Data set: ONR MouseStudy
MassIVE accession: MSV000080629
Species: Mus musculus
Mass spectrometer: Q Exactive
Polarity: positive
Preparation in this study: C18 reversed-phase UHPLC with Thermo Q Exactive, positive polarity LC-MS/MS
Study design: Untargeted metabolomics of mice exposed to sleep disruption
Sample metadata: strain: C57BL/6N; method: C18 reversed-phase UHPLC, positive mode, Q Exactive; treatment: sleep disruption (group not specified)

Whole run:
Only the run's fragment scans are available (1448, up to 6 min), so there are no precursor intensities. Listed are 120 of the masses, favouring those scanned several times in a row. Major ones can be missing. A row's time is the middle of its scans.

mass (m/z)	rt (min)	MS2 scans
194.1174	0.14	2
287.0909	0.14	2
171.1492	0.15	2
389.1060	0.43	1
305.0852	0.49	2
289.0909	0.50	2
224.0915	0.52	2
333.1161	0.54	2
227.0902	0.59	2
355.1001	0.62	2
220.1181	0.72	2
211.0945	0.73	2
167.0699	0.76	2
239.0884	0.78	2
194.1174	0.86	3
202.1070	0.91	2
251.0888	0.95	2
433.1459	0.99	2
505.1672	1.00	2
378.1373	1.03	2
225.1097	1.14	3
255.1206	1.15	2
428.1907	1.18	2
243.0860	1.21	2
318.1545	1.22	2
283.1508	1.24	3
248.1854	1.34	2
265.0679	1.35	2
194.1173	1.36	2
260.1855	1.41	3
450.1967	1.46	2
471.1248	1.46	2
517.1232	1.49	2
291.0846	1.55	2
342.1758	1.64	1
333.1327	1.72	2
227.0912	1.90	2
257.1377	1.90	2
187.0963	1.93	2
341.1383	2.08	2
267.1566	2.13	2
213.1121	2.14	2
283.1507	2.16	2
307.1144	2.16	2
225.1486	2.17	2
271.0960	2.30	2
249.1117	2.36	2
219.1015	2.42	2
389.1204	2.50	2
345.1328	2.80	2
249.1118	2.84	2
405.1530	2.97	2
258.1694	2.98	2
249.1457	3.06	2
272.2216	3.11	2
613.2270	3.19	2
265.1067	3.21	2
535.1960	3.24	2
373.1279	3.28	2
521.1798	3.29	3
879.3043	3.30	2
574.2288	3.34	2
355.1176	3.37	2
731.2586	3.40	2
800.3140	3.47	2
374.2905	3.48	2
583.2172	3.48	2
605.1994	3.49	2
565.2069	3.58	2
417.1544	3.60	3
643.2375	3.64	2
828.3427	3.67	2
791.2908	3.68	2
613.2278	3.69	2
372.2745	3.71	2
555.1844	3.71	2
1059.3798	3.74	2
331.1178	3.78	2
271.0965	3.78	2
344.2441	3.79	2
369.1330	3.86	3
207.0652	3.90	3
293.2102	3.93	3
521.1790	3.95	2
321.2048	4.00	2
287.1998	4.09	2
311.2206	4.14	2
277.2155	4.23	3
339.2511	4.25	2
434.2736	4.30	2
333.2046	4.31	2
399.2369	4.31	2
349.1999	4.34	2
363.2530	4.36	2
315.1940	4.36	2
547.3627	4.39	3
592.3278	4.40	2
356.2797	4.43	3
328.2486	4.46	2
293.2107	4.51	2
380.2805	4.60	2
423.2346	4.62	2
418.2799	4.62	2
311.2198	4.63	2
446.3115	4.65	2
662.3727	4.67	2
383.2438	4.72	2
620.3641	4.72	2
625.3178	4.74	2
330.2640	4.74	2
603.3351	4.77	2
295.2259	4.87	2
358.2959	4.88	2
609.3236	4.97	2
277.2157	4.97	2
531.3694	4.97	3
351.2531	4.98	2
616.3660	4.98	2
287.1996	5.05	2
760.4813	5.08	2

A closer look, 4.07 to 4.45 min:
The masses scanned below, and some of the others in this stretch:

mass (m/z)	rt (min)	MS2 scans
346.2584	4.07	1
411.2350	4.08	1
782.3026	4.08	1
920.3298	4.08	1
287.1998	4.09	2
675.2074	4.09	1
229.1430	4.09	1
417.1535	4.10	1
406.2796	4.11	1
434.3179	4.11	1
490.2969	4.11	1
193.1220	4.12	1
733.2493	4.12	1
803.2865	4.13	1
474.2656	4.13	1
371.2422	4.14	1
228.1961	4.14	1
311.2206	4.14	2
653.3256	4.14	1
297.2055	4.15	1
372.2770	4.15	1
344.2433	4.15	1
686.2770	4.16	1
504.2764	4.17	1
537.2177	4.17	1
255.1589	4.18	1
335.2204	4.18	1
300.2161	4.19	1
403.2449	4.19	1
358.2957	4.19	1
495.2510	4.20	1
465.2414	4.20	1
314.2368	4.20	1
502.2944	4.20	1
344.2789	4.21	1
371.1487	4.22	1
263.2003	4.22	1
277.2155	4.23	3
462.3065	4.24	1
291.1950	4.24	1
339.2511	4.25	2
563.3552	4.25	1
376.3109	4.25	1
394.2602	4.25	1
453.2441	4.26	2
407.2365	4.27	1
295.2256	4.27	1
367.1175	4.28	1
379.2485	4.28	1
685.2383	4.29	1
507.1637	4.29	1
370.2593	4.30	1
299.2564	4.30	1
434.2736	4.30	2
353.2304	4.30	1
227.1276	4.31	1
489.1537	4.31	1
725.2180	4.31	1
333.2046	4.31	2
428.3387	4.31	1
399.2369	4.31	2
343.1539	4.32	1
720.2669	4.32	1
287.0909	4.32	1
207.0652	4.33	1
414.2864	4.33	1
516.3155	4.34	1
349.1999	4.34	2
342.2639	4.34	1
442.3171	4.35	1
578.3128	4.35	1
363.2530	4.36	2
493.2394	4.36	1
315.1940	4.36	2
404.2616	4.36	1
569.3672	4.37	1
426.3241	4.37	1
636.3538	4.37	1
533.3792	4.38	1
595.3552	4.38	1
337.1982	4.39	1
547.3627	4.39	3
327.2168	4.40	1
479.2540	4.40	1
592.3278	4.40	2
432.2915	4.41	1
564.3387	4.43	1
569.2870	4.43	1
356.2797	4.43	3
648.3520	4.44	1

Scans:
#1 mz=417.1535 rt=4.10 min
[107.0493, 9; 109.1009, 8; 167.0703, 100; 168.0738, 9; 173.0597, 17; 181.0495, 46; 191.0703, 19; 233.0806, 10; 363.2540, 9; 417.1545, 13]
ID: Likely formula C22H24O8 ([M+H]+, ion C22H25O8+). This scan alone may not settle the call.
Structure candidates, most likely first:
0.06 COc1cc(C2OCC3C(c4cc(OC)c5c(c4)OCO5)OCC23)cc(OC)c1O as [M+H]+
0.03 COc1cc(C2OCC3C(c4cc(OC)c(O)c(OC)c4)OCC23)cc(C=O)c1O as [M+H]+
0.03 Ciwujiatone, COc1cc(C(=O)C2COC(c3cc(OC)c(O)c(OC)c3)C2CO)cc(OC)c1O as [M+H-H2O]+
0.03 1-Acetoxypinoresinol, COc1cc(C2OCC3(OC(C)=O)C(c4ccc(O)c(OC)c4)OCC23)ccc1O as [M+H]+
0.85 something else

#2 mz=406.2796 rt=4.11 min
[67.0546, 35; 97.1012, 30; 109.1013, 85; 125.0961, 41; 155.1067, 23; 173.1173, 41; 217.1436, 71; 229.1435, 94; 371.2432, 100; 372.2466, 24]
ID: Likely formula C20H36O7 ([M+NH4]+, ion C20H40NO7+). Another ion of the same compound would help confirm this.

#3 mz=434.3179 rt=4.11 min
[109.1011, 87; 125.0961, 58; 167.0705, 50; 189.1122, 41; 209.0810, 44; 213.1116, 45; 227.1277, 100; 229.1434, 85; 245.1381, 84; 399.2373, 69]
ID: Fragments with one fitting formula: 109.1011 C8H13+.

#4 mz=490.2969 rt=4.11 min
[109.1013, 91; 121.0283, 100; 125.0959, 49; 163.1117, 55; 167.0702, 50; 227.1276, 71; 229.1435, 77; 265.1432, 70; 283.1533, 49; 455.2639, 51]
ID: Likely formula C24H40O9 ([M+NH4]+, ion C24H44NO9+).

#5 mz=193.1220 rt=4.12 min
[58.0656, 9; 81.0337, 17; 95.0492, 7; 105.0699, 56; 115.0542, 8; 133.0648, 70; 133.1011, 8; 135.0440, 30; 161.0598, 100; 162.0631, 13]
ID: Ion formula C12H17O2+; adduct and structure open.

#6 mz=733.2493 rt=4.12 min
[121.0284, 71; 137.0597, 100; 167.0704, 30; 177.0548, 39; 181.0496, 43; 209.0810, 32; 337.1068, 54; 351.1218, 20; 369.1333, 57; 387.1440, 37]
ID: Tentative formulas, best first: C27H45N2O21+, score 0.44; C39H41O14+, score 0.26.

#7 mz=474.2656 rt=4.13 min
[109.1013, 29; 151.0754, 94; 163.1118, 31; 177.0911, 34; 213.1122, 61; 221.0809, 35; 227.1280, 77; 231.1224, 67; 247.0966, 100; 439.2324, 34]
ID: Fragments with one fitting formula: 109.1013 C8H13+.

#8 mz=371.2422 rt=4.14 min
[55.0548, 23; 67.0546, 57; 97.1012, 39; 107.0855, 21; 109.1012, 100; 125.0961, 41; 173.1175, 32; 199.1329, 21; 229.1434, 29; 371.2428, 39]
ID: Elutes with scan 2, and together they fit one molecule, C20H36O7, as [M+NH4]+ there and [M+H-H2O]+ here. So this ion is probably C20H35O6+.

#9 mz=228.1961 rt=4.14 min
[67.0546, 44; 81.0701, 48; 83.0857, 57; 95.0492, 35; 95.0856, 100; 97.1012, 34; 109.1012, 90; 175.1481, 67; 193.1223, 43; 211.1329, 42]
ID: Ion formula C13H26NO2+; adduct and structure open. Class: Fatty Acyls.

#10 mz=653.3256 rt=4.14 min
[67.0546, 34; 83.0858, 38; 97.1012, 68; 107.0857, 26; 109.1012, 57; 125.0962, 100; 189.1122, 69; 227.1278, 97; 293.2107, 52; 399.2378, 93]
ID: Fragments with one fitting formula: 109.1012 C8H13+, 107.0857 C8H11+, 97.1012 C7H13+, 83.0858 C6H11+, 67.0546 C5H7+. Tentative formulas, best first: C35H50NaO10+, score 0.10.

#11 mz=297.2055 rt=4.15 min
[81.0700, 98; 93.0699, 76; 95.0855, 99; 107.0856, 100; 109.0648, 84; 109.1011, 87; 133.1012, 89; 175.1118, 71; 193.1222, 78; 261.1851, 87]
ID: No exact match. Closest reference: FA 18:2;O3 ([M+H-H2O]+ 311.2217), shifted by -14.0157 (-CH2). That gives C17H29O4+. The scaffold is a hypothesis.

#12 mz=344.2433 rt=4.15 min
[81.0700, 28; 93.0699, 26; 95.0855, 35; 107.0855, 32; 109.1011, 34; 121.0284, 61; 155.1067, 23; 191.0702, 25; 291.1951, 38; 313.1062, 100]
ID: Likely formula C18H30O5 ([M+NH4]+, ion C18H34NO5+).

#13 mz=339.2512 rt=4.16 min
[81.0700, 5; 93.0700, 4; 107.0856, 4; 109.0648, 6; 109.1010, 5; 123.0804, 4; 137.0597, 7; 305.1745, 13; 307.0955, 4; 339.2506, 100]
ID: Tentative composition C20H35O4+. This scan alone may not settle the call.

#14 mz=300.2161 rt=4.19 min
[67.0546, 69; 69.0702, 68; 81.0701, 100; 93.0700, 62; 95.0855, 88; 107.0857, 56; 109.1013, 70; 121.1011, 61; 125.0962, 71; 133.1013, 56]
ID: Likely formula C16H26O4 ([M+NH4]+, ion C16H30NO4+).

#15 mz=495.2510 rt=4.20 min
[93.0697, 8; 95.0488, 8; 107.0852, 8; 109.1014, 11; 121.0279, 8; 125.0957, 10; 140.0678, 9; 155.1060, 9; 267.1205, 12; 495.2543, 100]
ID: Fragments with one fitting formula: 109.1014 C8H13+, 107.0852 C8H11+, 93.0697 C7H9+. Tentative formulas, best first: C25H39N2O6S+, score 0.08.

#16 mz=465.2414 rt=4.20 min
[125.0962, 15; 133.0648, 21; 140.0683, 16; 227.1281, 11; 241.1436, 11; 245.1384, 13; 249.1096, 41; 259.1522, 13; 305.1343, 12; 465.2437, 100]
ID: Unassigned.

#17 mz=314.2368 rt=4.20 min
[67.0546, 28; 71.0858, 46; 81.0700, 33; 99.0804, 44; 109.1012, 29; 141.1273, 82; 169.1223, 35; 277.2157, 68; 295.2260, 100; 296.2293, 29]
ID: Fragments with one fitting formula: 109.1012 C8H13+, 81.0700 C6H9+, 71.0858 C5H11+, 67.0546 C5H7+.

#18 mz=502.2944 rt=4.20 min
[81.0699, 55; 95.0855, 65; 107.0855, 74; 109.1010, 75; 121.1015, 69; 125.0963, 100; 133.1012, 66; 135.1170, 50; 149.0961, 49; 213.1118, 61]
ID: Fragments with one fitting formula: 133.1012 C10H13+, 125.0963 C8H13O+, 121.1015 C9H13+, 109.1010 C8H13+, 107.0855 C8H11+. Tentative formulas, best first: C32H40NO4+, score 0.52.

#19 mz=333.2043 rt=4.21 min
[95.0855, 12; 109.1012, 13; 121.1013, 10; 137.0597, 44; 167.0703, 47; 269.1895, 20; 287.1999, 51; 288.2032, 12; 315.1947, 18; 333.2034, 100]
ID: Neutral losses: H2O to 315.1947, CH2O2 to 287.1999, CH2O2 + H2O to 269.1895. Fragments with one fitting formula: 121.1013 C9H13+, 109.1012 C8H13+, 95.0855 C7H11+. Tentative formulas, best first: C20H29O4+, score 0.88. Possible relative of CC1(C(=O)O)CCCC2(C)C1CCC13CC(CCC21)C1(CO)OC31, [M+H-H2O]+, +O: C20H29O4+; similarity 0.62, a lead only.

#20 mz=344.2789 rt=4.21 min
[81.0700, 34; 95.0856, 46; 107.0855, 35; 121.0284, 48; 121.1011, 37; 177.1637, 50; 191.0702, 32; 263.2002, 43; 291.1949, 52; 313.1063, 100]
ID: Likely formula C19H34O4 ([M+NH4]+, ion C19H38NO4+).

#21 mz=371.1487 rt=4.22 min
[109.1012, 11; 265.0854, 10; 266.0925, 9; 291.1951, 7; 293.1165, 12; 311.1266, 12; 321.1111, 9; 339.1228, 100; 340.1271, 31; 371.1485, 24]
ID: Neutral losses: CH4O to 339.1228, C2H4O2 to 311.1266. Likely formula C21H22O6 ([M+H]+, ion C21H23O6+).

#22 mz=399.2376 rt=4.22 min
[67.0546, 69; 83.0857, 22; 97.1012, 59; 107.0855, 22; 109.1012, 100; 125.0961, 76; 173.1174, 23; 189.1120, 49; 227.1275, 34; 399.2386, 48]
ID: Tentative composition C21H35O7+. This scan alone may not settle the call.

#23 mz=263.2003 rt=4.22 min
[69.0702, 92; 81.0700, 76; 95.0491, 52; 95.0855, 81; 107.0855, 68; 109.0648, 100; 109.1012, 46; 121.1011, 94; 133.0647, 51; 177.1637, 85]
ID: Ion formula C17H27O2+; adduct and structure open.

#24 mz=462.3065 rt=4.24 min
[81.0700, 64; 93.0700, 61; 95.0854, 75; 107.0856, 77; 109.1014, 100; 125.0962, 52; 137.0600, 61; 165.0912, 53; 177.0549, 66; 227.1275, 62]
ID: Tentative composition C23H44NO8+. This spectrum alone may not be enough to confirm it.

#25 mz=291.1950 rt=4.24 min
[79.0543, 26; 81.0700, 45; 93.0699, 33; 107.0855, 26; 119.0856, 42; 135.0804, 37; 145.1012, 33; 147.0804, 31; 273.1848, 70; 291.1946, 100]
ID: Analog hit: FA 18:2;O3 | [M+H-2H2O]+ | delta -2.0157 | -H2. That gives C18H27O3+. The formula is firmer than the structure.

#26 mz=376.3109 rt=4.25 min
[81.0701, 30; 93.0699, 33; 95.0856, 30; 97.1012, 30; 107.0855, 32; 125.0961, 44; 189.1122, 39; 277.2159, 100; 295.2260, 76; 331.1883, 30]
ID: Fragments with one fitting formula: 107.0855 C8H11+, 97.1012 C7H13+, 95.0856 C7H11+, 93.0699 C7H9+, 81.0701 C6H9+.

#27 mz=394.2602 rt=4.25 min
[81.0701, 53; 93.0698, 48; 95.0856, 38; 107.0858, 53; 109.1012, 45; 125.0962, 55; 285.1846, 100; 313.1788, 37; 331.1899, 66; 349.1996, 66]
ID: Tentative composition C22H36NO5+. This scan alone may not settle the call.

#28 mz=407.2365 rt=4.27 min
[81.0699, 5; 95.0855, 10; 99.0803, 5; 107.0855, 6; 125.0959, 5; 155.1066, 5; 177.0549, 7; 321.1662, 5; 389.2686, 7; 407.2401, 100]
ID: Fragments with one fitting formula: 107.0855 C8H11+, 95.0855 C7H11+, 81.0699 C6H9+.

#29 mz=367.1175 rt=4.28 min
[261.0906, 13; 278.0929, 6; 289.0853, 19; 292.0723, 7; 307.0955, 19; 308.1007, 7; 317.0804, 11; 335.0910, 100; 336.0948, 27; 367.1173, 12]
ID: Neutral losses: CH4O to 335.0910, C2H4O2 to 307.0955. Likely formula C21H18O6 ([M+H]+, ion C21H19O6+).

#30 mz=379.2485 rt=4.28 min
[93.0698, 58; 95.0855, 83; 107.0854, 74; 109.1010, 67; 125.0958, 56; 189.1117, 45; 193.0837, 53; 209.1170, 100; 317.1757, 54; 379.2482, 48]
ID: Tentative composition C22H35O5+. This scan alone may not settle the call.

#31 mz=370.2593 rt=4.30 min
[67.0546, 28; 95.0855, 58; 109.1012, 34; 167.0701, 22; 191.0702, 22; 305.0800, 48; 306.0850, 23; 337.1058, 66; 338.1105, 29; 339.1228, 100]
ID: Fragments with one fitting formula: 109.1012 C8H13+, 95.0855 C7H11+, 67.0546 C5H7+.

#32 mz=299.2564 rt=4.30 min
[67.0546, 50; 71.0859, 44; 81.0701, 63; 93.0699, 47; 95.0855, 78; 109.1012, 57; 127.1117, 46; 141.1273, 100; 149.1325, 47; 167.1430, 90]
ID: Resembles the [M+H]+ spectrum of FA 18:2;O (m/z 297.2424); the precursor differs by +H2. Formula C18H34O3, [M+H]+. Suggests two more hydrogens (a reduced form). The link is tentative.

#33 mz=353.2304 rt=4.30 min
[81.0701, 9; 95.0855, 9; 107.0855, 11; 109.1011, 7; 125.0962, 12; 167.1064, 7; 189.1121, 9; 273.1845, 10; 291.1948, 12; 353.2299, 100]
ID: Tentative composition C20H33O5+.

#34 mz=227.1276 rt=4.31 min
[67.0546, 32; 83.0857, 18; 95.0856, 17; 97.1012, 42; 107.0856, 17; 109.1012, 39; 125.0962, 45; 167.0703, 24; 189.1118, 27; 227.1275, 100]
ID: Neutral losses: C5H8O4 to 95.0856. Fragments with one fitting formula: 109.1012 C8H13+, 107.0856 C8H11+, 97.1012 C7H13+, 83.0857 C6H11+, 67.0546 C5H7+.

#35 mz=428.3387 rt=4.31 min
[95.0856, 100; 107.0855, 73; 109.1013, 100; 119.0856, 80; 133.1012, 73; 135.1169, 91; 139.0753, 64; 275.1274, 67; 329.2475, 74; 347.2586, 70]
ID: Fragments with one fitting formula: 135.1169 C10H15+, 133.1012 C10H13+, 119.0856 C9H11+, 109.1013 C8H13+, 95.0856 C7H11+. Tentative formulas, best first: C24H46NO5+, score 0.37.

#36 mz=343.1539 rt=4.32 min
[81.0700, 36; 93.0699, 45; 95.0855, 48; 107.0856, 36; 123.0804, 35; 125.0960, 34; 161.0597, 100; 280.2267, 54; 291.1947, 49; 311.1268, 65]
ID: Neutral losses: CH4O to 311.1268. Tentative composition C20H23O5+.

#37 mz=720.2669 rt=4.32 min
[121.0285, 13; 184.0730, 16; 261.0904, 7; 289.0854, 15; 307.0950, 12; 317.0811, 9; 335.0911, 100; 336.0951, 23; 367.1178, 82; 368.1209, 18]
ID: Tentative formulas, best first: C38H42NO13+, score 0.14; C31H46NO18+, score 0.10.

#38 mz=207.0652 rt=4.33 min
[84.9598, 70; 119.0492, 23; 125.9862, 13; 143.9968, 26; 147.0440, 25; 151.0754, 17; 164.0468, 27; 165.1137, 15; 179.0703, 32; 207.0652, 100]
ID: Neutral losses: CO to 179.0703, C2H4O2 to 147.0440. Tentative composition C11H11O4+.

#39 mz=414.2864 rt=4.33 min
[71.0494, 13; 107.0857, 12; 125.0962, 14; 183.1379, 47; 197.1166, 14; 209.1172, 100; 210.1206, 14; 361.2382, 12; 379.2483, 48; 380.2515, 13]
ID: Neutral losses: H2O + NH3 to 379.2483. Fragments with one fitting formula: 107.0857 C8H11+, 71.0494 C4H7O+. Tentative formulas, best first: C22H40NO6+, score 0.26.

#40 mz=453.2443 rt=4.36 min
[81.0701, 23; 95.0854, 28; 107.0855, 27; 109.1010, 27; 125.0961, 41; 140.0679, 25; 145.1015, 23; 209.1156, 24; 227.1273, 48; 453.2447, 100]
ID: Possibly a dimer of the ion at 227.1273. Fragments with one fitting formula: 145.1015 C11H13+, 109.1010 C8H13+, 107.0855 C8H11+, 95.0854 C7H11+, 81.0701 C6H9+.

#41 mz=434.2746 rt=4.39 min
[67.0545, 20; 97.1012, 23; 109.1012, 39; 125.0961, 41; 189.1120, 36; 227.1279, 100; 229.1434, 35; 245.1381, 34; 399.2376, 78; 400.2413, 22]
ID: Neutral losses: H2O + NH3 to 399.2376. Likely formula C21H36O8 ([M+NH4]+, ion C21H40NO8+).

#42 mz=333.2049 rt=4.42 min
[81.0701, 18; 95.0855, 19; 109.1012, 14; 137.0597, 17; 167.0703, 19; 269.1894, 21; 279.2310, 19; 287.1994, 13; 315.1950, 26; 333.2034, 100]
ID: Neutral losses: H2O to 315.1950, CH2O2 to 287.1994, CH2O2 + H2O to 269.1894. Fragments with one fitting formula: 109.1012 C8H13+, 95.0855 C7H11+, 81.0701 C6H9+.

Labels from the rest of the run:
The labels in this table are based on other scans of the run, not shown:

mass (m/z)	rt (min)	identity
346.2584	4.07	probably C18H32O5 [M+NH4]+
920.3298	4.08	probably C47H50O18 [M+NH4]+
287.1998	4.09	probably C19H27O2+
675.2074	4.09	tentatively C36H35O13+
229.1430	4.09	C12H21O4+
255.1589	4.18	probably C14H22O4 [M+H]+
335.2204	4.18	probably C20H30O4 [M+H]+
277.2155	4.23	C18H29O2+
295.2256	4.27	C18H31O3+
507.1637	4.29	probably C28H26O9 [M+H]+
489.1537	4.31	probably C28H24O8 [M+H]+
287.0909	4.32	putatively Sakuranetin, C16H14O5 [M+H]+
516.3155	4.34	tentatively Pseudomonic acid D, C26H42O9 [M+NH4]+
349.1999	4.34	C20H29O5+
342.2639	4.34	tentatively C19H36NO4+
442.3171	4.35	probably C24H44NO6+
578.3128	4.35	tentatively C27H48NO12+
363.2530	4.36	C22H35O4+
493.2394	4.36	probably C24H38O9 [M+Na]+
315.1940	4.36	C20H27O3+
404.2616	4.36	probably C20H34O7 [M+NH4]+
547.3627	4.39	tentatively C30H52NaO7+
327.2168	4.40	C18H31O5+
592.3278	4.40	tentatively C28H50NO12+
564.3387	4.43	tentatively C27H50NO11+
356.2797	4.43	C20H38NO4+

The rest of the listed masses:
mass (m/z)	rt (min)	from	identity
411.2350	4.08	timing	probably [M+Na]+ of the molecule that gives 406.2796 (C20H36O7)
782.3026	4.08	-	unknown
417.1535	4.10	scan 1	probably C22H24O8 [M+H]+
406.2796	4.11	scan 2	probably C20H36O7 [M+NH4]+
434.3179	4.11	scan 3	unknown
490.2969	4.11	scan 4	probably C24H40O9 [M+NH4]+
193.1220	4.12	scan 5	C12H17O2+
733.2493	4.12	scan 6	unknown
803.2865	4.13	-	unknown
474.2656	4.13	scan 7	unknown
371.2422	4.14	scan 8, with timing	probably [M+H-H2O]+ of the molecule that gives 406.2796 (C20H36O7)
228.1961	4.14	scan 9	C13H26NO2+
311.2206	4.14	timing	probably [M+H-H2O]+ of the molecule that gives 346.2584 (C18H32O5)
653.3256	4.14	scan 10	unknown
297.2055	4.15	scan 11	C17H29O4+
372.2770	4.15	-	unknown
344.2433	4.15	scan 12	probably C18H30O5 [M+NH4]+
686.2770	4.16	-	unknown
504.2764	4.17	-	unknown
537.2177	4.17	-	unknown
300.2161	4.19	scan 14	probably C16H26O4 [M+NH4]+
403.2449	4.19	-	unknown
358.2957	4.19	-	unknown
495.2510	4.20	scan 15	unknown
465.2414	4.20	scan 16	unknown
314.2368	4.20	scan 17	unknown
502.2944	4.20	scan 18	unknown
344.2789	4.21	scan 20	probably C19H34O4 [M+NH4]+
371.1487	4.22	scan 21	probably C21H22O6 [M+H]+
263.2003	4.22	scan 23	C17H27O2+
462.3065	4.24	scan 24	tentatively C23H44NO8+
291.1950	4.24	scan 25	C18H27O3+
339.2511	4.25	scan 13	tentatively C20H35O4+
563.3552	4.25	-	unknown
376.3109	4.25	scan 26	unknown
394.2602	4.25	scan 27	tentatively C22H36NO5+
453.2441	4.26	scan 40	unknown
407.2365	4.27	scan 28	unknown
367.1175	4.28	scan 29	probably C21H18O6 [M+H]+
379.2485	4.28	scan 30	tentatively C22H35O5+
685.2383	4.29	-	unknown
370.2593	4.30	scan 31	unknown
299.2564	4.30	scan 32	probably C18H34O3 [M+H]+
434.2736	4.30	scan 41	probably C21H36O8 [M+NH4]+
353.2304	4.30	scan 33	tentatively C20H33O5+
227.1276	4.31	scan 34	unknown
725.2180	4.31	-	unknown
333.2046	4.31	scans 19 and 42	unknown
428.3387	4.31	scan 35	unknown
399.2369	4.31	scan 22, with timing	probably [M+H-H2O]+ of the molecule that gives 434.2736 (C21H36O8)
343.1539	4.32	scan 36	tentatively C20H23O5+
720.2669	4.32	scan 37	unknown
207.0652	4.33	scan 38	tentatively C11H11O4+
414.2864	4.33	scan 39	unknown
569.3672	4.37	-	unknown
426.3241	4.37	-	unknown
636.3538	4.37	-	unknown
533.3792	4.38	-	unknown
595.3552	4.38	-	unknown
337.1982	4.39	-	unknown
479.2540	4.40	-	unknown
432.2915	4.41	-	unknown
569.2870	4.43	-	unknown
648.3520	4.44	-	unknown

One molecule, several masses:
- At 4.07 min, 2 masses probably come from one molecule, C18H32O5: 346.2584 [M+NH4]+ and 311.2206 [M+H-H2O]+.
- At 4.11 min, 3 masses probably come from one molecule, C20H36O7: 406.2796 [M+NH4]+, 411.2350 [M+Na]+ and 371.2422 [M+H-H2O]+.
- At 4.30 min, 2 masses probably come from one molecule, C21H36O8: 434.2736 [M+NH4]+ and 399.2369 [M+H-H2O]+.